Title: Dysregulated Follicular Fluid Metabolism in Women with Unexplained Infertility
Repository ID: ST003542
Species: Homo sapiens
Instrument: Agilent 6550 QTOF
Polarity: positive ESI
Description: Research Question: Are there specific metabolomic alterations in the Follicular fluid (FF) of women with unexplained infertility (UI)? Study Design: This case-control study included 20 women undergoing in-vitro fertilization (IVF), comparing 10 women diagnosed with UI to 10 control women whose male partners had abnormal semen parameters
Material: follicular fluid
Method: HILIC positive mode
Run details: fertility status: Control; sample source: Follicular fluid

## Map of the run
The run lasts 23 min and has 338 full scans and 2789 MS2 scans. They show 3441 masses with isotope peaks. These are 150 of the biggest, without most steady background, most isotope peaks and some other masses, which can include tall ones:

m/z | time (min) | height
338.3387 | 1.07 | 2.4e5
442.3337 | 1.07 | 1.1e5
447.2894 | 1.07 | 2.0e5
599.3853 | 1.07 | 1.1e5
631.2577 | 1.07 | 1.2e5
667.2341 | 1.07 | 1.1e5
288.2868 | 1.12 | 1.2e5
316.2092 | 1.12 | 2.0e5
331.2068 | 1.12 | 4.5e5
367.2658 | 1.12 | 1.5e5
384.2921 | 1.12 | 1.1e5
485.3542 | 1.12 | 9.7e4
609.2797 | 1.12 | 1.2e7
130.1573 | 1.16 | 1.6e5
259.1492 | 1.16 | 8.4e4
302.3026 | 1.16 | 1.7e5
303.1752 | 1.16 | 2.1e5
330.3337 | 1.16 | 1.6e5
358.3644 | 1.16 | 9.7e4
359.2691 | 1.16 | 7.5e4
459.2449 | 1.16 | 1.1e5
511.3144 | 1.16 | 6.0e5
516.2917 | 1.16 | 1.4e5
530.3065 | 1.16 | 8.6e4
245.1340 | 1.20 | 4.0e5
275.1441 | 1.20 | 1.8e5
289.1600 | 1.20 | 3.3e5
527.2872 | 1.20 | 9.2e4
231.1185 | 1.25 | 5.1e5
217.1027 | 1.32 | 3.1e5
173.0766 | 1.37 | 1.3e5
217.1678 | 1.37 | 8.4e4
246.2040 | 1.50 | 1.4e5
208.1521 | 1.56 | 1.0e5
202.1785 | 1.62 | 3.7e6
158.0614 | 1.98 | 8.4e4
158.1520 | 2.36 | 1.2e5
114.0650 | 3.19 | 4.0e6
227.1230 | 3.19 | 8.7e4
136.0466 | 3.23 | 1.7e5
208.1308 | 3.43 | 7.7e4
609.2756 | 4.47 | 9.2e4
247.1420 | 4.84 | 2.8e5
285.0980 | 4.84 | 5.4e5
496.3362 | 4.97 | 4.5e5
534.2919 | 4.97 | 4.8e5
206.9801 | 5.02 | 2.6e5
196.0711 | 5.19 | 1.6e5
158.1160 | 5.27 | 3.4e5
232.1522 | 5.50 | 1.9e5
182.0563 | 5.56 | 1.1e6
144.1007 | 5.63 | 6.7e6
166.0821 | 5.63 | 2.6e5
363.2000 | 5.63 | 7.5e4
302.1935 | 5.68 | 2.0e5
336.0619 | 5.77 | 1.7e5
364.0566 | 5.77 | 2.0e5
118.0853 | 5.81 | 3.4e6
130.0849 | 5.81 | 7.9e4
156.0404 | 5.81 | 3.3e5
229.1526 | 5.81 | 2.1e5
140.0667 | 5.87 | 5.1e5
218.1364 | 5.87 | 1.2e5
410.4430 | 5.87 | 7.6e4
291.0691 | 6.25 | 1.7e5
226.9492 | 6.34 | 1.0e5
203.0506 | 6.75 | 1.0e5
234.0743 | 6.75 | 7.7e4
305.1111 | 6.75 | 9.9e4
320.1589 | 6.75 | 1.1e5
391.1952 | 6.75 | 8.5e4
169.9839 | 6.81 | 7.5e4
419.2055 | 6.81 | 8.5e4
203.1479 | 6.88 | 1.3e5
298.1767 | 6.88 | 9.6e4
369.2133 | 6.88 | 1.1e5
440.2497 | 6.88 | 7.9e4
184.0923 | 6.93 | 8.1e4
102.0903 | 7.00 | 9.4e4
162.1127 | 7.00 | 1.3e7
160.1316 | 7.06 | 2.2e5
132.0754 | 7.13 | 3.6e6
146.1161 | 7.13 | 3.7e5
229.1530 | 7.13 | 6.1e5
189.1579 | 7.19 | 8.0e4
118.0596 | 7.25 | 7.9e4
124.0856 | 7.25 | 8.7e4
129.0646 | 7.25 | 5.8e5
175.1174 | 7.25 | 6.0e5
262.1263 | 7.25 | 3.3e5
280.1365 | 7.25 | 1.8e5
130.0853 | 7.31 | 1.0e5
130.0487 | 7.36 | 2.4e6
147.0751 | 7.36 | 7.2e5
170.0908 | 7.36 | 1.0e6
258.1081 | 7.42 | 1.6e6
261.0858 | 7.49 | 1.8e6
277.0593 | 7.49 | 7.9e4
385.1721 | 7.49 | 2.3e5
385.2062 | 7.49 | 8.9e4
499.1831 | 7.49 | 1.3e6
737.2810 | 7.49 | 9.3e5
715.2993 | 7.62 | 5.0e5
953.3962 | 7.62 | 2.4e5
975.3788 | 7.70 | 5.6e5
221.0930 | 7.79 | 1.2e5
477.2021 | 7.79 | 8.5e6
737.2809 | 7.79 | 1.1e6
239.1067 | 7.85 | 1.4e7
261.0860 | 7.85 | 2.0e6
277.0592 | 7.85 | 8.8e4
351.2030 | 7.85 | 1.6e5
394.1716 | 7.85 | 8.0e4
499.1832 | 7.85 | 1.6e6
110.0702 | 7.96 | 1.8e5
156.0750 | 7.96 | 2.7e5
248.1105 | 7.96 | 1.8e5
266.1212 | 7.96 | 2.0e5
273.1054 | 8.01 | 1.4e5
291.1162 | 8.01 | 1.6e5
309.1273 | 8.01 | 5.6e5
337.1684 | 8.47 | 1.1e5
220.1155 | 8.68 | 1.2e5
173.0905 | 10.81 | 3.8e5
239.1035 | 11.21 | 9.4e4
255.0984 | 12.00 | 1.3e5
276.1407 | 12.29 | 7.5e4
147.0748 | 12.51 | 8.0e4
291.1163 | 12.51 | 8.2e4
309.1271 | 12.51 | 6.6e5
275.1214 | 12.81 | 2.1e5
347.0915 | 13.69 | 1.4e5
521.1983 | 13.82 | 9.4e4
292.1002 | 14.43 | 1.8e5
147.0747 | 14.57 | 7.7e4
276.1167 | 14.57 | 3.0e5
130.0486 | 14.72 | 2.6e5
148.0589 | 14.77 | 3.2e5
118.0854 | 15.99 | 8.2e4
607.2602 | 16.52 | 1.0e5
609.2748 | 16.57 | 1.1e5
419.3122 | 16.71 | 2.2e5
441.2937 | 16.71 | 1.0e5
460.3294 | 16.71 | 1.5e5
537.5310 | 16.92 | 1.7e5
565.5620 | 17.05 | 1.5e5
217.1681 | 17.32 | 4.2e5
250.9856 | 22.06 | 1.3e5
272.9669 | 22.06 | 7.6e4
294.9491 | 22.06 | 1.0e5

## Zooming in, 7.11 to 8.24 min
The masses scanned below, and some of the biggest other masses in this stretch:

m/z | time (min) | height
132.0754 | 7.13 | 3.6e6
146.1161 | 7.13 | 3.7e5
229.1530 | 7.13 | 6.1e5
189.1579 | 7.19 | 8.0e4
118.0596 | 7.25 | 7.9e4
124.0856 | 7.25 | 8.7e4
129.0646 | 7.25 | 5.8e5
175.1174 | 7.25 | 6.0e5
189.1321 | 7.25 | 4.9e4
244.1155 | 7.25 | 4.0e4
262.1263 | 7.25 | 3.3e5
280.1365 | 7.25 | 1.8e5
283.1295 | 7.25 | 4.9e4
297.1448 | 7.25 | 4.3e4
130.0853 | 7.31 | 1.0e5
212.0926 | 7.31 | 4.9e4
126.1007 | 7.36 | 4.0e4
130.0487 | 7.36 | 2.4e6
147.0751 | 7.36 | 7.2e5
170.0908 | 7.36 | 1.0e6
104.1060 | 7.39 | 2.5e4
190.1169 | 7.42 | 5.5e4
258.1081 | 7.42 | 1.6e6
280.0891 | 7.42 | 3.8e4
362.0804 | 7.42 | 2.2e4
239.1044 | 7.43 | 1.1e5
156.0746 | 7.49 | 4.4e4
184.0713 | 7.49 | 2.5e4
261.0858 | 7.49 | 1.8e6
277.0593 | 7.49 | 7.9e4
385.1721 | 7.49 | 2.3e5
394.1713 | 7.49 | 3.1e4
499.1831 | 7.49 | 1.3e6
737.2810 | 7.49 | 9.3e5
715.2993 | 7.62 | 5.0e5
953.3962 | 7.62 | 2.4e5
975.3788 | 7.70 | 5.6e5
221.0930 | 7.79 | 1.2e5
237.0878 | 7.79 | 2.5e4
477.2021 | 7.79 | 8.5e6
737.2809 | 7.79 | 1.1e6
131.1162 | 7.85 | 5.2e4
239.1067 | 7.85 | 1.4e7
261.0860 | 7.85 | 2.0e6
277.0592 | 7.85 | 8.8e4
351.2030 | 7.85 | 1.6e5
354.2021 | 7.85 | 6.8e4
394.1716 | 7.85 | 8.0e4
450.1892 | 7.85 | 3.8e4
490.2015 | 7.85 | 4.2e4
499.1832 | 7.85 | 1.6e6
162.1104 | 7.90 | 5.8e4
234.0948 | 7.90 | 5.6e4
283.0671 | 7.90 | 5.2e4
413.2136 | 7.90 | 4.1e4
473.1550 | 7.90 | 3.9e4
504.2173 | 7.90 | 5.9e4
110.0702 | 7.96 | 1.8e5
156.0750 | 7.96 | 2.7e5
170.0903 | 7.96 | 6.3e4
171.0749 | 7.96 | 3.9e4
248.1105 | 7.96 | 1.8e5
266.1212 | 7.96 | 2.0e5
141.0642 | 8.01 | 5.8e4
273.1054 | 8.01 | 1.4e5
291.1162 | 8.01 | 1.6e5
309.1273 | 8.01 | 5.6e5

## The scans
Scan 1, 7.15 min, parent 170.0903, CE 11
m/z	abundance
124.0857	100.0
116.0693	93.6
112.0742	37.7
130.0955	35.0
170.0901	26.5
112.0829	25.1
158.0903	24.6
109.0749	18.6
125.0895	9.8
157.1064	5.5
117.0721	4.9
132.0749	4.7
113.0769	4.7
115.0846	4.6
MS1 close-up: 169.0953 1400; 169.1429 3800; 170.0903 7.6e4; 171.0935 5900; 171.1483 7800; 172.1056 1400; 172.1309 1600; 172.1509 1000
Likely formula C7H11N3O2 ([M+H]+, ion C7H12N3O2+). A better scan would help confirm this.
Possible structures (probability): 1-Methyl-L-histidine, Cn1cnc(CC(N)C(=O)O)c1 as [M+H]+ (0.07); 3-methylhistidine, C[n+]1c[nH]cc1CC(N)C(=O)O as [M+H]+ (0.04); something else (0.89)
Peak assignments: m/z 109.0749 C6H9N2+ (CH3NO2 lost); m/z 112.0742 C6H10NO+ (CH2N2O lost); m/z 115.0846 C5H11N2O+ (C2HNO lost); m/z 116.0693 C5H10NO2+ (C2H2N2 lost); m/z 124.0857 C6H10N3+ (CH2O2 lost); m/z 132.0749 C4H10N3O2+ (C3H2 lost); m/z 170.0901 precursor

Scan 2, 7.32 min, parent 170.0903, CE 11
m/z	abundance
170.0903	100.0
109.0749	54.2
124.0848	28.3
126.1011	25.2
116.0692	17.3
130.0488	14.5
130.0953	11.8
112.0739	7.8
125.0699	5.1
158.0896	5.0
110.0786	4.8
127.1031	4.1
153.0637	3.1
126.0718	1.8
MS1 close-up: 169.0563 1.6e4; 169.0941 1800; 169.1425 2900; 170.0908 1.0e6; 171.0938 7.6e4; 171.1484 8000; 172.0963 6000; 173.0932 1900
Neutral losses: CO2 to 126.1011, CH2O2 to 124.0848. By mass alone: 126.1011 C6H12N3+, 116.0692 C5H10NO2+, 109.0749 C6H9N2+.

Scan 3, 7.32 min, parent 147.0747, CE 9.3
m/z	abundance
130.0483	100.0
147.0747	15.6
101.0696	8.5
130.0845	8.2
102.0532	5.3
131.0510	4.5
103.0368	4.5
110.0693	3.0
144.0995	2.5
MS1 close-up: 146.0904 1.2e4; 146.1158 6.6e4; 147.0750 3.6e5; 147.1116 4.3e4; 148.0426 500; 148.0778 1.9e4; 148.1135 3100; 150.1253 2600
Tentatively Glutamine, NC(=O)CCC(N)C(=O)O (C5H10N2O3, [M+H]+).
Possible structures for C5H10N2O3 [M+H]+ (probability): Glutamine, NC(=O)CCC(N)C(=O)O (0.60); something else (0.40)
Peak assignments: m/z 101.0696 C4H9N2O+ (CH2O2 lost); m/z 102.0532 C4H8NO2+ (CH3NO lost); m/z 130.0483 C5H8NO3+ (NH3 lost); m/z 147.0747 precursor

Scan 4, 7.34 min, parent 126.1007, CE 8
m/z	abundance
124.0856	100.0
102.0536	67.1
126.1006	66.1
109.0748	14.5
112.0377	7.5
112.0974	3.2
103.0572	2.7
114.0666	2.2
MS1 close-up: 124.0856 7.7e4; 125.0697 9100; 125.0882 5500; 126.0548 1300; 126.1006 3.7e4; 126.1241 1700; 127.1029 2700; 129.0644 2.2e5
Neutral losses: NH3 to 109.0748. By mass alone: 124.0856 C6H10N3+, 109.0748 C6H9N2+.

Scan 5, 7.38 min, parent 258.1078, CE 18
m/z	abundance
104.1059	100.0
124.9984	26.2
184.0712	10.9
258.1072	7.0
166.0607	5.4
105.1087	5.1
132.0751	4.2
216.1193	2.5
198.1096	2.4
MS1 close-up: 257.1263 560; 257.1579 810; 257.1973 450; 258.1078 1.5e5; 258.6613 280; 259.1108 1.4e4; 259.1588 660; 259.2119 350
Composition C8H21NO6P+; not identified further. Likely class: Glycerophospholipids.
Peak assignments: m/z 104.1059 C5H14NO+; m/z 124.9984 C2H6O4P+; m/z 166.0607 C5H13NO3P+ (C3H8O3 lost); m/z 184.0712 C5H15NO4P+ (C3H6O2 lost); m/z 258.1072 precursor

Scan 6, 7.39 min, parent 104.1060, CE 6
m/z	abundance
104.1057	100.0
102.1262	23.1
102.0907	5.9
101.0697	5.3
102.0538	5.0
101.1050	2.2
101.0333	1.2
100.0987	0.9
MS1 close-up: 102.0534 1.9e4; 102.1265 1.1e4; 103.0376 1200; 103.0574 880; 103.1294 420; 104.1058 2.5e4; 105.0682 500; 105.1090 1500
Ion formula probably C5H14NO+. Possibly formed in the source.

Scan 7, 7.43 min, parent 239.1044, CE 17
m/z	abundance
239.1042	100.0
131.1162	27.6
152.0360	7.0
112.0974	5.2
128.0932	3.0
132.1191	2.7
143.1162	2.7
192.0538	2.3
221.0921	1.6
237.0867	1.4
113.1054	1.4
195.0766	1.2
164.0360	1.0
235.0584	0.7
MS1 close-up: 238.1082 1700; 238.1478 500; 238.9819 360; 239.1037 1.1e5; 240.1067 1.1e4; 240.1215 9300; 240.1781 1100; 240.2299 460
C8H18N2O4S, [M+H]+: 4-(2-Hydroxyethyl)-1-piperazineethanesulfonic acid or an isomer (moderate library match). C1C[NH+](CCO)CCN1CCS(=O)(=O)[O-].
Peak assignments: m/z 131.1162 C6H15N2O+; m/z 143.1162 C7H15N2O+ (CH4O3S lost); m/z 152.0360 C4H10NO3S+ (C4H9NO lost); m/z 164.0360 C5H10NO3S+ (C3H9NO lost); m/z 239.1042 precursor

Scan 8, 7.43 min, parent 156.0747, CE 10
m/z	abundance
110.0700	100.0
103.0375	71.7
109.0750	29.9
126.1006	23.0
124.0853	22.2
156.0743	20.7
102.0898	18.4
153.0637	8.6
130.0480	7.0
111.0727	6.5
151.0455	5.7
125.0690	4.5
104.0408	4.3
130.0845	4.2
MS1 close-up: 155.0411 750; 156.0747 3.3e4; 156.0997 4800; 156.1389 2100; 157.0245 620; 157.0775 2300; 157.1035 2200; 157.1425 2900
[M+H]+ of C6H9N3O2, probably histidine, NC(Cc1c[nH]cn1)C(=O)O.
Possible structures for C6H9N3O2 [M+H]+ (probability): histidine, NC(Cc1c[nH]cn1)C(=O)O (0.77); something else (0.23)
Peak assignments: m/z 110.0700 C5H8N3+ histidine immonium

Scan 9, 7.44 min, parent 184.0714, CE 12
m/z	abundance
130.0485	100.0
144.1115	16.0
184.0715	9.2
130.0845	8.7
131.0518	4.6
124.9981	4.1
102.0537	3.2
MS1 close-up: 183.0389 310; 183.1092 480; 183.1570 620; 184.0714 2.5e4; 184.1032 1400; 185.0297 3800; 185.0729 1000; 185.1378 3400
Composition C5H15NO4P+; not identified further. A better scan would help confirm this.

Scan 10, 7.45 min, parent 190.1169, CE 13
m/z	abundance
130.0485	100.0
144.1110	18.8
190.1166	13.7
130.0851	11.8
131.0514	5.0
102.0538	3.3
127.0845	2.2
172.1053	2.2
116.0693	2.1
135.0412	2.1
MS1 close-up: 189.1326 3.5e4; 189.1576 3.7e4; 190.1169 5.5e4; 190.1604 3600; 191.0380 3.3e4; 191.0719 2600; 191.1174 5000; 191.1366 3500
Likely formula C7H15N3O3 ([M+H]+, ion C7H16N3O3+).
Peak assignments: m/z 130.0485 C5H8NO3+ (C2H8N2 lost); m/z 130.0851 C6H12NO2+ (CH4N2O lost); m/z 144.1110 C6H14N3O+ (CH2O2 lost); m/z 190.1166 precursor

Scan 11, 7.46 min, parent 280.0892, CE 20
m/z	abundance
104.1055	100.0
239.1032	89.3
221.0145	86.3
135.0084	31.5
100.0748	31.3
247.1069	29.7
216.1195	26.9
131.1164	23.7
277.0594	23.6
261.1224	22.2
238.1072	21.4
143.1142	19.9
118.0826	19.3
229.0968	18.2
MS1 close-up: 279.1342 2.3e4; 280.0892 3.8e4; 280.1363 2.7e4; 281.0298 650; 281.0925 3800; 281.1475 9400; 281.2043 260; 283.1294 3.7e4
Tentatively Glycero-3-phosphocholine, C[N+](C)(C)CCOP(=O)([O-])OCC(O)CO (C8H20NO6P, [M+Na]+).

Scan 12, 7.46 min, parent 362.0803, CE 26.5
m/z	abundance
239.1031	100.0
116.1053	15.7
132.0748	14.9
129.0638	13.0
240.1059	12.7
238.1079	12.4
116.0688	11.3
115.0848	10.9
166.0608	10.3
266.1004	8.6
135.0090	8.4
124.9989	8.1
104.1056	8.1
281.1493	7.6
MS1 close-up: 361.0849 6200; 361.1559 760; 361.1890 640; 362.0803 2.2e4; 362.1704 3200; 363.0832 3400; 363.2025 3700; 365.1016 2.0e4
By mass alone: 116.0688 C5H10NO2+, 115.0848 C5H11N2O+, 104.1056 C5H14NO+.

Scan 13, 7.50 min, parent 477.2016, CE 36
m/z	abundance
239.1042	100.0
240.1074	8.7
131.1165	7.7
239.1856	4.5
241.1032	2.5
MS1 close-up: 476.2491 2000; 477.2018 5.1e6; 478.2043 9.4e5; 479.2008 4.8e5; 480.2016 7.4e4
Composition C16H37N4O8S2+; not identified further.
Peak assignments: m/z 131.1165 C6H15N2O+; m/z 239.1856 C12H23N4O+

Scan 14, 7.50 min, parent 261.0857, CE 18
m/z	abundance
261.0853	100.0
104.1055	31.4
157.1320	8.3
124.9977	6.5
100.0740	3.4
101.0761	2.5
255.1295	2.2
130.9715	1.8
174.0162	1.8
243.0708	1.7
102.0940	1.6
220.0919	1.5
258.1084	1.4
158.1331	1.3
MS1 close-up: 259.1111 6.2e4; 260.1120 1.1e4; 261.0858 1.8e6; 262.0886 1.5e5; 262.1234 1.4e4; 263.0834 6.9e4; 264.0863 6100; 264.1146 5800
[M+Na]+ of C8H18N2O4S; a weak lead is 4-(2-Hydroxyethyl)-1-piperazineethanesulfonic acid, O=S(=O)(O)CCN1CCN(CCO)CC1 or something close to it. This ion alone may not settle the call.
Peak assignments: m/z 100.0740 C5H10NO+; m/z 104.1055 C5H14NO+; m/z 157.1320 C8H17N2O+; m/z 261.0853 precursor

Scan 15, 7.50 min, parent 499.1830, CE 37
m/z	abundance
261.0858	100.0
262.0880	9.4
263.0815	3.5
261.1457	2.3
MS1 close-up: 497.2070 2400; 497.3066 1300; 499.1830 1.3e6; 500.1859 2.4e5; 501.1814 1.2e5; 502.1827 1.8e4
Comes out with scan 14, and the two masses fit one molecule, C8H18N2O4S, as [M+Na]+ there and [2M+Na]+ here. The ion is then C16H36N4NaO8S2+.

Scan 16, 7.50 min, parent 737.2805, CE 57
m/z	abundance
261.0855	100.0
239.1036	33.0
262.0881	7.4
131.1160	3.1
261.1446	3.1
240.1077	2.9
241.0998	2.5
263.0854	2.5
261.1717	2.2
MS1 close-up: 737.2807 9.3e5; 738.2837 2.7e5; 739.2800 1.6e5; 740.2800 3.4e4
Candidate ion formulas, none certain: C26H50N4O18P+, score 0.79.

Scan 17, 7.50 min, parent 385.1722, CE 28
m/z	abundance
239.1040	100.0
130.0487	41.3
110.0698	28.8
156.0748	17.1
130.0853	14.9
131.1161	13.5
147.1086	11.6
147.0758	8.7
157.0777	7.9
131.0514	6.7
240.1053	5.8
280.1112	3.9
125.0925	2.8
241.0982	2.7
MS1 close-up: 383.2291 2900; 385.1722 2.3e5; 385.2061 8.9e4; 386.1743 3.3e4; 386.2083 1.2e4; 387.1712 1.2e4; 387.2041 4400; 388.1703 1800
By mass alone: 156.0748 C6H10N3O2+, 130.0853 C6H12NO2+, 130.0487 C5H8NO3+, 110.0698 C5H8N3+.

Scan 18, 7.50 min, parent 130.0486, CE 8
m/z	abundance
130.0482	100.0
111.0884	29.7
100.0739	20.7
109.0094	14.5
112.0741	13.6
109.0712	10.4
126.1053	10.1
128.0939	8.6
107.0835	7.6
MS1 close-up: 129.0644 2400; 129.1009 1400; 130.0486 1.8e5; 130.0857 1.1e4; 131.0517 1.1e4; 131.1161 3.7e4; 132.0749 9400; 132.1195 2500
Comes out with scan 3, and the two masses fit one molecule, C5H10N2O3, as [M+H]+ there and [M+H-NH3]+ here. The ion is then C5H8NO3+.

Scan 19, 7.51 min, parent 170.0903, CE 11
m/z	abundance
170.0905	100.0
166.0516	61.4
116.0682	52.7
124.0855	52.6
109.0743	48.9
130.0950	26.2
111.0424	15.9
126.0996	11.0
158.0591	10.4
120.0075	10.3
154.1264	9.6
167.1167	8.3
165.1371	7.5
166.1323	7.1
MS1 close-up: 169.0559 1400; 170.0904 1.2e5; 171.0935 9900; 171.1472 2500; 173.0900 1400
Composition C7H12N3O2+; not identified further. A better scan would help confirm this.

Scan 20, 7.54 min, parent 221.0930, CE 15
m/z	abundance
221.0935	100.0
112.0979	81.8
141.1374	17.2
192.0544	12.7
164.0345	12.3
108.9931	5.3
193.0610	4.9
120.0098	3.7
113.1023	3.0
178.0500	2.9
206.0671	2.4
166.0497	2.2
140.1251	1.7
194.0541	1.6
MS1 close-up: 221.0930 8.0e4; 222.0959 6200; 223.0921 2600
Ion formula probably C8H17N2O3S+. This ion alone may not settle the call.
Peak assignments: m/z 120.0098 C3H6NO2S+; m/z 141.1374 C8H17N2+ (SO3 lost); m/z 221.0935 precursor

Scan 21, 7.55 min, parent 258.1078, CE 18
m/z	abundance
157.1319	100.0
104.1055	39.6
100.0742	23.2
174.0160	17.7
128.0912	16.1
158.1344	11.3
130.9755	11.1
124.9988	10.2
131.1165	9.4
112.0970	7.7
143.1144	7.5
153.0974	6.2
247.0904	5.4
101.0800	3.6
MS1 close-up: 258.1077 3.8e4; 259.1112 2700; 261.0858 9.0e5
Appears at about the same time as scan 11, and together they fit one molecule, C8H20NO6P, as [M+Na]+ there and [M+H]+ here. That would make the ion C8H21NO6P+.

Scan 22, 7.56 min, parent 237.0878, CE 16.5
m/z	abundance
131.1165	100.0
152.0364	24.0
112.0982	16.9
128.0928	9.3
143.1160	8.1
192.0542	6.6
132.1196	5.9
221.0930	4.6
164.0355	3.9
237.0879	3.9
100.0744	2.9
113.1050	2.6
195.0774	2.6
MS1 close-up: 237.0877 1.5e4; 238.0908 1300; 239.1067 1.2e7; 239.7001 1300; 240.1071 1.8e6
Ion formula probably C16H13O2+. Possibly formed in the source. Much of the strong signal is not assigned to this ion.

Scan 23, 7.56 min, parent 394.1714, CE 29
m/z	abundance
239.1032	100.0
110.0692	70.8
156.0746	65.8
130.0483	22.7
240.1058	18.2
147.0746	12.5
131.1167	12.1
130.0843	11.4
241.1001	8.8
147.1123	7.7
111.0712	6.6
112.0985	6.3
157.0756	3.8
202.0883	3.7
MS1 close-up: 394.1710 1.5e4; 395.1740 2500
By mass alone: 156.0746 C6H10N3O2+, 147.0746 C5H11N2O3+, 130.0483 C5H8NO3+.

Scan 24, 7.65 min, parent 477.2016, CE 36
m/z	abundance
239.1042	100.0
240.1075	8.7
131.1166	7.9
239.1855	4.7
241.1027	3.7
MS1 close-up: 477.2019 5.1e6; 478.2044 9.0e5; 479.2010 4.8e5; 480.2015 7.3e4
Composition C16H37N4O8S2+; not identified further.
Peak assignments: m/z 131.1166 C6H15N2O+; m/z 239.1855 C12H23N4O+

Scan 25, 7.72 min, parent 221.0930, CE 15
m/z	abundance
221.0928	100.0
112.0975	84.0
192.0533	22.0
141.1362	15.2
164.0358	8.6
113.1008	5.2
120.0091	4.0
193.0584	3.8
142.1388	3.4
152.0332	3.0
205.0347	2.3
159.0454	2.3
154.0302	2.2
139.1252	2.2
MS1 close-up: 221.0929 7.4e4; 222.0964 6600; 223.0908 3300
Composition C8H17N2O3S+; not identified further. This ion alone may not settle the call.

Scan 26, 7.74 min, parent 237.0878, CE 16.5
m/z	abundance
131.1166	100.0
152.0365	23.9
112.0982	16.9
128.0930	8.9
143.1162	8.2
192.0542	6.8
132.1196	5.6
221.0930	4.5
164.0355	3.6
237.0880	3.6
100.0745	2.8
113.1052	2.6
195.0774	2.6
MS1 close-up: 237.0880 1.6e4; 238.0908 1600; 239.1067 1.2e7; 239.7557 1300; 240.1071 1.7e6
Candidate ion formulas, none certain: C8H17N2O4S+, score 0.28.

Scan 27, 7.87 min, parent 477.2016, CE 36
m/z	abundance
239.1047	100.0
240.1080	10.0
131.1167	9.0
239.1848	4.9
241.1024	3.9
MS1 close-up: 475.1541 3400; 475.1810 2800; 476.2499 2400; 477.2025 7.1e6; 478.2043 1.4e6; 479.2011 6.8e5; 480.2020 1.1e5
Composition C16H37N4O8S2+; not identified further.
Peak assignments: m/z 131.1167 C6H15N2O+; m/z 239.1848 C12H23N4O+

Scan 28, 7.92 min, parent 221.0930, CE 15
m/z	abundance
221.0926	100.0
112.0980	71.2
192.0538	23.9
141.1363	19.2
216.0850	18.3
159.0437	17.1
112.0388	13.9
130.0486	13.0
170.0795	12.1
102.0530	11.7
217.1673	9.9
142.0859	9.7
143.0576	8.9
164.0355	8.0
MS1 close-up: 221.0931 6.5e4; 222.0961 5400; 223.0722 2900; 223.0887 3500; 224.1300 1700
Ion formula probably C8H17N2O3S+. A better scan would help confirm this.
Peak assignments: m/z 112.0388 C5H6NO2+; m/z 130.0486 C5H8NO3+ (C3H9NS lost); m/z 142.0859 C7H12NO2+ (CH5NOS lost); m/z 164.0355 C5H10NO3S+ (C3H7N lost); m/z 170.0795 C8H12NO3+; m/z 221.0926 precursor

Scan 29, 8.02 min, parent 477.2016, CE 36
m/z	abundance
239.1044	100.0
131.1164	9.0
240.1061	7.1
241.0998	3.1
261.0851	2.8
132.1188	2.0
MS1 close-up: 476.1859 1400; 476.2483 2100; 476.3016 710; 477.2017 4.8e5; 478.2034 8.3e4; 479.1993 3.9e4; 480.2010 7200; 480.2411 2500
Composition C16H37N4O8S2+; not identified further.
Peak assignments: m/z 131.1164 C6H15N2O+

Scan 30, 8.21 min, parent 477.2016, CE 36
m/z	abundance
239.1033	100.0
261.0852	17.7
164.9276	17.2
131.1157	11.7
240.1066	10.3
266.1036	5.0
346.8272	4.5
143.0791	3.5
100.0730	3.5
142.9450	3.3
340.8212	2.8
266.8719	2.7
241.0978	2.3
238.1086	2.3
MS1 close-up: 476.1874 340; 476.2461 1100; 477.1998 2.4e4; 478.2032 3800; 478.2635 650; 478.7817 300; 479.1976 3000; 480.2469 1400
Tentatively 4-(2-Hydroxyethyl)-1-piperazineethanesulfonic acid, O=S(=O)(O)CCN1CCN(CCO)CC1 (C8H18N2O4S, [2M+H]+). This ion alone may not settle the call.
Peak assignments: m/z 266.1036 C10H20NO5S+

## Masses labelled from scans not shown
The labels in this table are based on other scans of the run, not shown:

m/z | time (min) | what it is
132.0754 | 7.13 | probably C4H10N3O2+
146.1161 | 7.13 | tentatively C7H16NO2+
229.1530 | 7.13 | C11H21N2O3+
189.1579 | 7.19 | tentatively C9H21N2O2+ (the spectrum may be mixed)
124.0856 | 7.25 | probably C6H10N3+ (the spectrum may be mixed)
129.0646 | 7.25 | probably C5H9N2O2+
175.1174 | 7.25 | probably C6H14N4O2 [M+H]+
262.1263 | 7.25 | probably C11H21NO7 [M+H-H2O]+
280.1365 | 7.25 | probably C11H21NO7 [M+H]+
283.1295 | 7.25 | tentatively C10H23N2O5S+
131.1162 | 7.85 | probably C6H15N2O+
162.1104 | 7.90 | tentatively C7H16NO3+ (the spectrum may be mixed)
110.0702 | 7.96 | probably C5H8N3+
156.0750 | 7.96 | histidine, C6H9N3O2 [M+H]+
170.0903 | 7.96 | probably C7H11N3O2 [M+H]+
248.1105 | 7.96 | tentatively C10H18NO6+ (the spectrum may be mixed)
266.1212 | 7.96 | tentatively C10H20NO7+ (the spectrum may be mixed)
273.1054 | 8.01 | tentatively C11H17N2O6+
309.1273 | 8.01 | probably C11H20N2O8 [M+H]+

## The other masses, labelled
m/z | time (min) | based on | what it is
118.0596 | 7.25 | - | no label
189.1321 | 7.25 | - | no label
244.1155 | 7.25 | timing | probably [M+H-2H2O]+ of the molecule that gives 280.1365 (C11H21NO7)
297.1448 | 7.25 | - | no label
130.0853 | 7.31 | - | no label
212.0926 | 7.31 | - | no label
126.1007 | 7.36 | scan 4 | no label
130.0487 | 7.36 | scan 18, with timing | probably [M+H-NH3]+ of the molecule that gives 147.0751 (tentatively Glutamine)
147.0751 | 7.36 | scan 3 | tentatively Glutamine, C5H10N2O3 [M+H]+
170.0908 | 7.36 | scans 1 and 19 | probably C7H11N3O2 [M+H]+
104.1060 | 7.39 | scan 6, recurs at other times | tentatively C5H14NO+ (perhaps background, or a peak's tail)
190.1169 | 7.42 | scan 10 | probably C7H15N3O3 [M+H]+
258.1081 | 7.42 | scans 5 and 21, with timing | probably [M+H]+ of the molecule that gives 280.0891 (tentatively Glycero-3-phosphocholine)
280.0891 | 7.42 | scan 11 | tentatively Glycero-3-phosphocholine, C8H20NO6P [M+Na]+
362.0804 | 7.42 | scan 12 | no label
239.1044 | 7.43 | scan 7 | tentatively 4-(2-Hydroxyethyl)-1-piperazineethanesulfonic acid or an isomer, C8H18N2O4S [M+H]+, usually a lab contaminant
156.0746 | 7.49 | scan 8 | likely histidine, C6H9N3O2 [M+H]+
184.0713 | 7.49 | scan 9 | probably C5H15NO4P+
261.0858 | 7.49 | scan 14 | tentatively 4-(2-Hydroxyethyl)-1-piperazineethanesulfonic acid or an isomer, C8H18N2O4S [M+Na]+, usually a lab contaminant
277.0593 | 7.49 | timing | probably [M+K]+ of the molecule that gives 261.0858 (C8H18N2O4S), usually a lab contaminant
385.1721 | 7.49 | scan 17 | no label
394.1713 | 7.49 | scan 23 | no label
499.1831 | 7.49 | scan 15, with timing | probably [2M+Na]+ of the molecule that gives 261.0858 (C8H18N2O4S), usually a lab contaminant
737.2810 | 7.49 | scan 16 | no label
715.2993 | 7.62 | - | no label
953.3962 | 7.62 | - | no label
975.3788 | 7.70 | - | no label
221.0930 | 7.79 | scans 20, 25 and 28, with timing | probably [M+H-H2O]+ of the molecule that gives 477.2021 (C8H18N2O4S), usually a lab contaminant
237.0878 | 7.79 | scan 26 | no label
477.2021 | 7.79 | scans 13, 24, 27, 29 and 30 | tentatively 4-(2-Hydroxyethyl)-1-piperazineethanesulfonic acid, C8H18N2O4S [2M+H]+, usually a lab contaminant
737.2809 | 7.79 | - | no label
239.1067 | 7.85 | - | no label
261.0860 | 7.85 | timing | probably [M+Na]+ of the molecule that gives 477.2021 (C8H18N2O4S), usually a lab contaminant
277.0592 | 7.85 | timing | probably [M+K]+ of the molecule that gives 477.2021 (C8H18N2O4S), usually a lab contaminant
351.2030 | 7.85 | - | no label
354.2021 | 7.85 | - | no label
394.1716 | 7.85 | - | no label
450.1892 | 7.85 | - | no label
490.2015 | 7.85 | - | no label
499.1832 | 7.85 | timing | probably [2M+Na]+ of the molecule that gives 477.2021 (C8H18N2O4S), usually a lab contaminant
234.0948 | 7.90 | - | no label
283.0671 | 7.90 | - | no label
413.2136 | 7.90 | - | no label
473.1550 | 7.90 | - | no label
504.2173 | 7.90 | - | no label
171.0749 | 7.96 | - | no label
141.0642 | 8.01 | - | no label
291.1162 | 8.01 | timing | probably [M+H-H2O]+ of the molecule that gives 309.1273 (C11H20N2O8)

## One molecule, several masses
- At 7.25 min, 2 masses probably come from one molecule, C11H21NO7: 280.1365 [M+H]+ and 244.1155 [M+H-2H2O]+.
- At 7.36 min, 2 masses probably come from one molecule, tentatively Glutamine (C5H10N2O3): 147.0751 [M+H]+ and 130.0487 [M+H-NH3]+.
- At 7.42 min, 2 masses probably come from one molecule, tentatively Glycero-3-phosphocholine (C8H20NO6P): 280.0891 [M+Na]+ and 258.1081 [M+H]+.
- At 7.49 min, 3 masses probably come from one molecule, tentatively 4-(2-Hydroxyethyl)-1-piperazineethanesulfonic acid or an isomer (C8H18N2O4S), usually a lab contaminant: 261.0858 [M+Na]+, 277.0593 [M+K]+ and 499.1831 [2M+Na]+.
- At 7.79 min, 5 masses probably come from one molecule, tentatively 4-(2-Hydroxyethyl)-1-piperazineethanesulfonic acid (C8H18N2O4S), usually a lab contaminant: 477.2021 [2M+H]+, 261.0860 [M+Na]+, 277.0592 [M+K]+, 221.0930 [M+H-H2O]+ and 499.1832 [2M+Na]+.
- At 8.01 min, 2 masses probably come from one molecule, C11H20N2O8: 309.1273 [M+H]+ and 291.1162 [M+H-H2O]+.